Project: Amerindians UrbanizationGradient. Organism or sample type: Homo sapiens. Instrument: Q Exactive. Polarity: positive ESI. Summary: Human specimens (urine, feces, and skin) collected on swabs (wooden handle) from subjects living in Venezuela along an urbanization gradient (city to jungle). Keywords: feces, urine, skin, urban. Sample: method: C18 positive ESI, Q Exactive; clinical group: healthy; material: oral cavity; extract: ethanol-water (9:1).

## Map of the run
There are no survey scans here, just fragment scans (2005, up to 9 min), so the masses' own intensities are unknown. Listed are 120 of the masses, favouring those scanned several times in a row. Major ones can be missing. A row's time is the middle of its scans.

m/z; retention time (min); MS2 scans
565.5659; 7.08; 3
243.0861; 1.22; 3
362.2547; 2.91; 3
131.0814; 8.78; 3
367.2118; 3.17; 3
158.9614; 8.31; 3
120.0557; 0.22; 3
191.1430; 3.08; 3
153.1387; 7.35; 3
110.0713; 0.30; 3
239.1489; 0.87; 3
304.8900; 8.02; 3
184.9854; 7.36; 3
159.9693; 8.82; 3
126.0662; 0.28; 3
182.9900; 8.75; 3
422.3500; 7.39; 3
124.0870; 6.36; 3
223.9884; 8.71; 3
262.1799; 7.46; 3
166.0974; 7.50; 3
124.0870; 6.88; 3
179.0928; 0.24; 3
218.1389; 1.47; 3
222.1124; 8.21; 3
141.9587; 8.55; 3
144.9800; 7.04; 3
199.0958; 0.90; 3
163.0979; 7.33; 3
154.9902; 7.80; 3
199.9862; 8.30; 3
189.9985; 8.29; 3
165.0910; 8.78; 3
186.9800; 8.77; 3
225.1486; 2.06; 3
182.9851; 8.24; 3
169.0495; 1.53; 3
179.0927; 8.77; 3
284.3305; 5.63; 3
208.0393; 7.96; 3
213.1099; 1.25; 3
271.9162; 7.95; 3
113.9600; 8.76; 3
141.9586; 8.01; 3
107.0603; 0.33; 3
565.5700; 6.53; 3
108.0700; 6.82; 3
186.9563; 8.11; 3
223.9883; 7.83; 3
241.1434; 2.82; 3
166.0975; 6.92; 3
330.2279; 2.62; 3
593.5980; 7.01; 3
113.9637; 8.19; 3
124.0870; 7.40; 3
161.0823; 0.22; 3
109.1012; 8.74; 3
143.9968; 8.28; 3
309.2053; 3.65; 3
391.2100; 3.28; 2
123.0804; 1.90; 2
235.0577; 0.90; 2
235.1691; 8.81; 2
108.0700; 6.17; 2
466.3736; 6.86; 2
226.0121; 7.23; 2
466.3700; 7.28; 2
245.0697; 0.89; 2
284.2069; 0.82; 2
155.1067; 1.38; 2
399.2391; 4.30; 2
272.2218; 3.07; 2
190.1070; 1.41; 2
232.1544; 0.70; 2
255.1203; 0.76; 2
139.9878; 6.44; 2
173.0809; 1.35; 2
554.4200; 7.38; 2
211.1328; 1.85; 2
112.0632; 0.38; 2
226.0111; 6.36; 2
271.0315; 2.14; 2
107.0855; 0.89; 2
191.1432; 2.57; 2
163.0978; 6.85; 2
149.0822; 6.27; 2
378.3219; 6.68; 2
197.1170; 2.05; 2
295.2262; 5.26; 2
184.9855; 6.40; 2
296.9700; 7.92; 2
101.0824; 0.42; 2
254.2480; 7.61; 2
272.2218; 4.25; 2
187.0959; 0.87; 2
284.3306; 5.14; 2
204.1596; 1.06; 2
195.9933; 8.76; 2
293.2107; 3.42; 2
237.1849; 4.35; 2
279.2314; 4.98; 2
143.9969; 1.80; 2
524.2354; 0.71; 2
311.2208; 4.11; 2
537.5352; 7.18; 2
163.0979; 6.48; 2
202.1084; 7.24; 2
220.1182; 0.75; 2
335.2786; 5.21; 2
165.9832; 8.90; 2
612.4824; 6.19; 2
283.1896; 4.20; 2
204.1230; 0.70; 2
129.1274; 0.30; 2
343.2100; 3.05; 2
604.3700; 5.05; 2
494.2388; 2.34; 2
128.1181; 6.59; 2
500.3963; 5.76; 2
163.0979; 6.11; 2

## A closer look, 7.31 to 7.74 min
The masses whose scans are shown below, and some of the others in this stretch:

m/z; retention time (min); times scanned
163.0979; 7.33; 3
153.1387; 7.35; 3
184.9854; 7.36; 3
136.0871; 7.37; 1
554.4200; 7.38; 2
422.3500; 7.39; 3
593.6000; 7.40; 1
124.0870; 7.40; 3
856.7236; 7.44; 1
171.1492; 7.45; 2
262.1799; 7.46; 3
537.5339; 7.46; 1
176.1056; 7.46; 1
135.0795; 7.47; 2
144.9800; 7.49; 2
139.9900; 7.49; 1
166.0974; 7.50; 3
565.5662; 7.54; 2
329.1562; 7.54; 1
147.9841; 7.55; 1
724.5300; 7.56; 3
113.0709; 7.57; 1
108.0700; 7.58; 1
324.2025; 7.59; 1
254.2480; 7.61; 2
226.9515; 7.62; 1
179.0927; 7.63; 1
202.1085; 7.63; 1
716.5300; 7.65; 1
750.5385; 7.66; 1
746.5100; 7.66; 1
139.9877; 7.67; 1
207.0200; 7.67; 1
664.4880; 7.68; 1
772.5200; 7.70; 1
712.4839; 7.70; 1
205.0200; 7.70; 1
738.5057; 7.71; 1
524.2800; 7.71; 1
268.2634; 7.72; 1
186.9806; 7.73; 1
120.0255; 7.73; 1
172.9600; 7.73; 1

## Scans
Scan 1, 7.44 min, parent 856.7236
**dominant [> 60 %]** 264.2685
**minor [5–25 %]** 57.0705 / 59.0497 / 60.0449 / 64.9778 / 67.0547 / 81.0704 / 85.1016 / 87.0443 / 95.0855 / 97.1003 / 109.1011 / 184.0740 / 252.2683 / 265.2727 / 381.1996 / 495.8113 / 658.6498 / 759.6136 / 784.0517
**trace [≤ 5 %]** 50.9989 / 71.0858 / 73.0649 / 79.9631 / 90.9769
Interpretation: A weak lead: HexCer 44:1;O3, C50H97NO9, [M+H]+. A better scan would help confirm this.
Annotated peaks: 57.0705 C4H9+; 59.0497 C3H7O+; 60.0449 C2H6NO+; 67.0547 C5H7+; 71.0858 C5H11+; 73.0649 C4H9O+; 81.0704 C6H9+; 85.1016 C6H13+; 87.0443 C4H7O2+; 95.0855 C7H11+; 97.1003 C7H13+; 109.1011 C8H13+; 252.2683 C17H34N+; 264.2685 C18H34N+; 658.6498 C44H84NO2+ (loss of C6H14O7)

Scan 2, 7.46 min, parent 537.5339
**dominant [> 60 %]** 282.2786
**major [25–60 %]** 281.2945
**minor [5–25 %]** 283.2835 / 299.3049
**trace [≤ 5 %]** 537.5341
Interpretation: Tentatively N-[2-(hexadecanoylamino)ethyl]hexadecanamide, CCCCCCCCCCCCCCCC(=O)NCCNC(=O)CCCCCCCCCCCCCCC or a related isomer (C34H68N2O2, [M+H]+). Class: Fatty Acyls.
Annotated peaks: 281.2945 C18H37N2+; 282.2786 C18H36NO+; 299.3049 C18H39N2O+; 537.5341 C34H69N2O2+ (precursor)

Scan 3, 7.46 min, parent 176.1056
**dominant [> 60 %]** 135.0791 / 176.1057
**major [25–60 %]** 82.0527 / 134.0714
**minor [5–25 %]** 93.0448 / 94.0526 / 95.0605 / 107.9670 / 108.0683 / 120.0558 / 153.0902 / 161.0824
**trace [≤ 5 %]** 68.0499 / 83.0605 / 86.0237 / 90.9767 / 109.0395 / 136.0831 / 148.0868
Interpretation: Low-mass fragments fit 134.0714 C7H8N3+.

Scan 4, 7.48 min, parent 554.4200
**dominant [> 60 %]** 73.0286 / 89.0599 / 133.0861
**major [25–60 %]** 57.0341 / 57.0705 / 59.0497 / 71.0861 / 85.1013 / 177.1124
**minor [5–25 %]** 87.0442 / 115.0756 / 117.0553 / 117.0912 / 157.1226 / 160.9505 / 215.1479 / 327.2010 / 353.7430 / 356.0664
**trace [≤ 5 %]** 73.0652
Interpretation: Ranked ion formulas (unconfirmed): C28H61NO7P+, score 0.09. Low-mass fragments fit 157.1226 C9H17O2+, 117.0912 C6H13O2+, 117.0553 C5H9O3+, 115.0756 C6H11O2+, 89.0599 C4H9O2+, 87.0442 C4H7O2+, 85.1013 C6H13+, 73.0286 C3H5O2+, 71.0861 C5H11+, 59.0497 C3H7O+, 57.0705 C4H9+, 57.0341 C3H5O+. Possible markers: 89.0599 (polyethylene glycol unit).

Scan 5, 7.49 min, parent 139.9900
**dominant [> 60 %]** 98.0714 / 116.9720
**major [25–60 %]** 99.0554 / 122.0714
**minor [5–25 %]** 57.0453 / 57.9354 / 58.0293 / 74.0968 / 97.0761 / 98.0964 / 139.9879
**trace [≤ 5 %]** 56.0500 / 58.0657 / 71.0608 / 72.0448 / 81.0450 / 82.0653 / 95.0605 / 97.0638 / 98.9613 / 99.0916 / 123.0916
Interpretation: Unknown.

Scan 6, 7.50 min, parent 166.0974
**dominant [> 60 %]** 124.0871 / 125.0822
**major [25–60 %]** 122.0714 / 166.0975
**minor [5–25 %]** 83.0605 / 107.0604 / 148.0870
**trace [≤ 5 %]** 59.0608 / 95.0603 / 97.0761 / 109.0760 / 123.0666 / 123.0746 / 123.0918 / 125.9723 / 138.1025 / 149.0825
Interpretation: Ion C8H12N3O+, likely [M+H]+ of C8H11N3O; structure open.
Candidates for C8H11N3O [M+H]+, with the chance of each: N-[(2-methylpyrimidin-4-yl)methyl]acetamide, CC(=O)NCc1ccnc(C)n1, p=0.05; CC(=O)Cc1cnc(C)nc1N (in silico), p=0.05; Cc1ncc(CCC=O)c(N)n1 (in silico), p=0.03; something else, p=0.87
Annotated peaks: 83.0605 C4H7N2+ (loss of C4H5NO); 107.0604 C6H7N2+ (loss of C2H5NO); 122.0714 C6H8N3+ (loss of C2H4O); 124.0871 C6H10N3+ (loss of C2H2O); 148.0870 C8H10N3+ (loss of H2O); 166.0975 C8H12N3O+ (precursor)

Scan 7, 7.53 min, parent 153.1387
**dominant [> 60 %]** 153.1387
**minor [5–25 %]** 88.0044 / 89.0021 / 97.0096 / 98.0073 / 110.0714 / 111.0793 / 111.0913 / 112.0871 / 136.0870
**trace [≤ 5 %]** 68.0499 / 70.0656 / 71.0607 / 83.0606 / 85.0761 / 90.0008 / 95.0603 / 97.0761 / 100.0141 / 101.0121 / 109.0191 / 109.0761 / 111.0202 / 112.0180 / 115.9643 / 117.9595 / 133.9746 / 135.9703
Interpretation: Ion formula C9H17N2+; adduct and structure open. A better scan would help confirm this.

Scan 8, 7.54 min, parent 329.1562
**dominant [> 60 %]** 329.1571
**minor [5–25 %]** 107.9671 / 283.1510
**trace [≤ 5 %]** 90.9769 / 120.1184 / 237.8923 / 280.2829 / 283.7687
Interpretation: Ion formula probably C14H26NaO7+. Another ion of the same compound would help confirm this.

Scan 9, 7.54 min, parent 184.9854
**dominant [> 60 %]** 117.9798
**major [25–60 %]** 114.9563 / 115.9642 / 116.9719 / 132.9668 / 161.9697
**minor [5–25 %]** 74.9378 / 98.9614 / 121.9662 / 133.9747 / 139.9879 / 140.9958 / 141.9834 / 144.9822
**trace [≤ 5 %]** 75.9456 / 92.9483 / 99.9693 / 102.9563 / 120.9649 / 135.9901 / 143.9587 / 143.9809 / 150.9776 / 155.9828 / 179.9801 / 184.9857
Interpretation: Reads as inorganic or metal-containing ion.

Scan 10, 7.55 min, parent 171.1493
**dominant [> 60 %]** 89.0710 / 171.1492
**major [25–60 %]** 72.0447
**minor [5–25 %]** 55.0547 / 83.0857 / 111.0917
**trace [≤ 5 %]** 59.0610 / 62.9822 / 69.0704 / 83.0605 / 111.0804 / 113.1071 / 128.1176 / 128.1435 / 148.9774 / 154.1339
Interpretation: Ion C9H19N2O+, likely [M+H]+ of C9H18N2O; structure open.
Candidates for C9H18N2O [M+H]+, with the chance of each: 3-Cyclohexyl-1,1-dimethylurea, CN(C)C(=O)NC1CCCCC1, p=0.28; something else, p=0.72
Annotated peaks: 55.0547 C4H7+ (loss of C5H12N2O); 59.0610 C2H7N2+ (loss of C7H12O); 72.0447 C3H6NO+ (loss of C6H13N); 83.0857 C6H11+ (loss of C3H8N2O); 89.0710 C3H9N2O+ (loss of C6H10); 111.0917 C6H11N2+ (loss of C3H8O); 113.1071 C6H13N2+ (loss of C3H6O); 171.1492 C9H19N2O+ (precursor)

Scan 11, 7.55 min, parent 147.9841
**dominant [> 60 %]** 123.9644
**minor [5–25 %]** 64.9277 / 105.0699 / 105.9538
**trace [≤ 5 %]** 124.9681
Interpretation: Reads as inorganic or metal-containing ion.

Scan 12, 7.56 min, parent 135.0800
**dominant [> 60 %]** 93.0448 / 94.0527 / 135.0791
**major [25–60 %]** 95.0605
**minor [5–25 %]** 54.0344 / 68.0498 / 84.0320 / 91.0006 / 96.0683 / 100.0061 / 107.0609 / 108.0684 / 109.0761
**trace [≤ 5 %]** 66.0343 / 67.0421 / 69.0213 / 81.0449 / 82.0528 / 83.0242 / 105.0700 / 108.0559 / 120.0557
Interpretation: Precursor loses HCN to 108.0684. Low-mass fragments fit 107.0609 C6H7N2+, 95.0605 C5H7N2+, 93.0448 C5H5N2+, 68.0498 C4H6N+.

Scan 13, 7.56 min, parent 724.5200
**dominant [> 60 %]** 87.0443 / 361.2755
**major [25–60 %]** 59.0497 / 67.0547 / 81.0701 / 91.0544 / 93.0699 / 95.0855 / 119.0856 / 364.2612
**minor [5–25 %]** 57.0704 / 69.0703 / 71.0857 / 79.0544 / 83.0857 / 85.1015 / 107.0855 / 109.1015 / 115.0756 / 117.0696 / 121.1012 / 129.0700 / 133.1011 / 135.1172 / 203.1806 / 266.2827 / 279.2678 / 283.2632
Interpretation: Ranked ion formulas (unconfirmed): C37H74NO12+, score 0.53. The first would be C37H70O12 as [M+NH4]+. Under C37H74NO12+: peaks explained: 361.2755 C23H37O3+, 283.2632 C18H35O2+, 279.2678 C19H35O+, 203.1806 C15H23+, 135.1172 C10H15+, 129.0700 C10H9+, 119.0856 C9H11+, 117.0696 C9H9+, 115.0756 C6H11O2+, 109.1015 C8H13+, 107.0855 C8H11+, 95.0855 C7H11+, 93.0699 C7H9+, 91.0544 C7H7+, 87.0443 C4H7O2+, 85.1015 C6H13+, 83.0857 C6H11+, 81.0701 C6H9+, 79.0544 C6H7+, 71.0857 C5H11+, 69.0703 C5H9+, 67.0547 C5H7+, 59.0497 C3H7O+, 57.0704 C4H9+.

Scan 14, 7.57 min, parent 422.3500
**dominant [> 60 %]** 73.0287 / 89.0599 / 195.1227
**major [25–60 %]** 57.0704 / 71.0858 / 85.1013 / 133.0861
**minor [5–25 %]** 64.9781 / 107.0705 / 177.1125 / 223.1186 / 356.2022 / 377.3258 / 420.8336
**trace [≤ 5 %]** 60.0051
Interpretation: Ion C22H48NO6+, likely [M+NH4]+ of C22H44O6; structure open. Class: Carboxylic acids and derivatives.
Candidates for C22H44O6 [M+NH4]+, with the chance of each: CCCCCCCCCCCCCOCCOCCOCCOCCOC=O (in silico), p=0.20; something else, p=0.80
Annotated peaks: 57.0704 C4H9+; 71.0858 C5H11+; 73.0287 C3H5O2+; 85.1013 C6H13+; 107.0705 C4H11O3+; 195.1227 C8H19O5+; 223.1186 C9H19O6+ (loss of C13H29N); 377.3258 C21H45O5+ (loss of CH3NO)

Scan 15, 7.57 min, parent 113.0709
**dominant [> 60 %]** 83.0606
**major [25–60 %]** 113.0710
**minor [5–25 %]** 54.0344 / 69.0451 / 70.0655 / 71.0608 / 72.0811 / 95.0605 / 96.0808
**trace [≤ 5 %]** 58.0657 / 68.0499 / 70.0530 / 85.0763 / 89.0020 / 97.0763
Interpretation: Ion C5H9N2O+, likely [M+H]+ of C5H8N2O; structure open.
Annotated peaks: 54.0344 C3H4N+ (loss of C2H5NO); 58.0657 C3H8N+ (loss of C2HNO); 69.0451 C3H5N2+ (loss of C2H4O); 70.0655 C4H8N+ (loss of HNCO); 71.0608 C3H7N2+ (loss of C2H2O); 83.0606 C4H7N2+ (loss of CH2O); 95.0605 C5H7N2+ (loss of H2O); 113.0710 C5H9N2O+ (precursor)

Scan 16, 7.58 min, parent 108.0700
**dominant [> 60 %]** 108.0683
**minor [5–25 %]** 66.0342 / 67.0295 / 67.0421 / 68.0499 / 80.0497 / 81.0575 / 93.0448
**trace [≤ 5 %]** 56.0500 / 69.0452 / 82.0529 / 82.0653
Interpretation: Low-mass fragments fit 93.0448 C5H5N2+, 80.0497 C5H6N+, 68.0499 C4H6N+, 67.0295 C3H3N2+, 66.0342 C4H4N+.

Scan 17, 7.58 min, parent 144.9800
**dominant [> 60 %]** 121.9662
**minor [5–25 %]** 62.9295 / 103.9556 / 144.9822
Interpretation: Reads as inorganic or metal-containing ion. A better scan would help confirm this.

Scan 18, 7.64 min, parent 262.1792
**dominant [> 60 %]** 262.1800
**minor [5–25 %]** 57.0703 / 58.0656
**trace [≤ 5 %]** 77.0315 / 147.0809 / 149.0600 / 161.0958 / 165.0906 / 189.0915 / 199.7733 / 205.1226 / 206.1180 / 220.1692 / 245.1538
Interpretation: Ion formula C16H24NO2+; adduct and structure open.
Annotated peaks: 57.0703 C4H9+; 58.0656 C3H8N+; 189.0915 C12H13O2+ (loss of C4H11N); 205.1226 C13H17O2+ (loss of C3H7N); 206.1180 C12H16NO2+ (loss of C4H8); 245.1538 C16H21O2+ (loss of NH3); 262.1800 C16H24NO2+ (precursor)

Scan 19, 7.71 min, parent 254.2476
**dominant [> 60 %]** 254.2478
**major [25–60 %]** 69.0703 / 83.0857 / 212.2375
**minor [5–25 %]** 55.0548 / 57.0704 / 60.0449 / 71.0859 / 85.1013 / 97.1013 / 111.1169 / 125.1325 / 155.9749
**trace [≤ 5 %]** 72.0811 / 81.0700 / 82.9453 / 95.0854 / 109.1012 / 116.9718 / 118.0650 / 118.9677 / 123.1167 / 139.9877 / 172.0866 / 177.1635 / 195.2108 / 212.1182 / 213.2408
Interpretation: Ion C16H32NO+, likely [M+H]+ of C16H31NO; structure open.
Annotated peaks: 55.0548 C4H7+ (loss of C12H25NO); 57.0704 C4H9+ (loss of C12H23NO); 60.0449 C2H6NO+ (loss of C14H26); 69.0703 C5H9+ (loss of C11H23NO); 71.0859 C5H11+ (loss of C11H21NO); 81.0700 C6H9+ (loss of C10H23NO); 83.0857 C6H11+ (loss of C10H21NO); 85.1013 C6H13+ (loss of C10H19NO); 97.1013 C7H13+ (loss of C9H19NO); 111.1169 C8H15+ (loss of C8H17NO); 125.1325 C9H17+ (loss of C7H15NO); 195.2108 C14H27+ (loss of C2H5NO); 212.2375 C14H30N+ (loss of C2H2O); 254.2478 C16H32NO+ (precursor)

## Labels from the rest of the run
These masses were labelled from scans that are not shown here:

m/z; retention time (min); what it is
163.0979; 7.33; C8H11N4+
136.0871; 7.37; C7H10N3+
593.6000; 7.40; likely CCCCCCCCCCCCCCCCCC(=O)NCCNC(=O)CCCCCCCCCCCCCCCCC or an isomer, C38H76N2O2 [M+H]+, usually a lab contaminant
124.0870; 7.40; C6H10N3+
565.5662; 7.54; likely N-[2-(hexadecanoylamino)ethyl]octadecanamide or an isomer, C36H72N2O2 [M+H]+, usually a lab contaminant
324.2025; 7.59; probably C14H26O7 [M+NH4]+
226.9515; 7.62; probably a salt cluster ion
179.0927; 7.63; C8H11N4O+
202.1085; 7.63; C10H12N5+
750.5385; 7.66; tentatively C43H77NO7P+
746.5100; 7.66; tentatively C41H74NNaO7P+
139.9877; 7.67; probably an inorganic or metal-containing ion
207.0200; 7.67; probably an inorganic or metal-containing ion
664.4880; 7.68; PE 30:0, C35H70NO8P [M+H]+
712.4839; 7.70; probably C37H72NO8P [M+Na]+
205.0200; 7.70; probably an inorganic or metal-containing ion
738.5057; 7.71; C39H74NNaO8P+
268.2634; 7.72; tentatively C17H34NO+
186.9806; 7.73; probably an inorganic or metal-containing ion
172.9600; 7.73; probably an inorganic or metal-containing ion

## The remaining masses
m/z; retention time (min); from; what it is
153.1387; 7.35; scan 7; probably C9H17N2+
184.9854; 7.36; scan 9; probably an inorganic or metal-containing ion
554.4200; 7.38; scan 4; unlabelled
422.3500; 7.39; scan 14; probably C22H44O6 [M+NH4]+
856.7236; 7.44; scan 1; tentatively HexCer 44:1;O3, C50H97NO9 [M+H]+
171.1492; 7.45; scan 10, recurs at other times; probably C9H18N2O [M+H]+ (perhaps background, or a peak's tail)
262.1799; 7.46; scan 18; C16H24NO2+
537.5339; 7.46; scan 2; tentatively N-[2-(hexadecanoylamino)ethyl]hexadecanamide or an isomer, C34H68N2O2 [M+H]+, usually a lab contaminant
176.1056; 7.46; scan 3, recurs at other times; unlabelled (perhaps background, or a peak's tail)
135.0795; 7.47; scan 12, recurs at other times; unlabelled (perhaps background, or a peak's tail)
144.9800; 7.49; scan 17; probably an inorganic or metal-containing ion
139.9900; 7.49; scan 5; unlabelled
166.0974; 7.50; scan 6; probably C8H11N3O [M+H]+
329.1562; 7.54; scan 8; tentatively C14H26NaO7+
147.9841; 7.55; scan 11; probably an inorganic or metal-containing ion
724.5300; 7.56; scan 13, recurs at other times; unlabelled (perhaps background, or a peak's tail)
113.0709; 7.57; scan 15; probably C5H8N2O [M+H]+
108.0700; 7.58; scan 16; unlabelled
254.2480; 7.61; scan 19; probably C16H31NO [M+H]+
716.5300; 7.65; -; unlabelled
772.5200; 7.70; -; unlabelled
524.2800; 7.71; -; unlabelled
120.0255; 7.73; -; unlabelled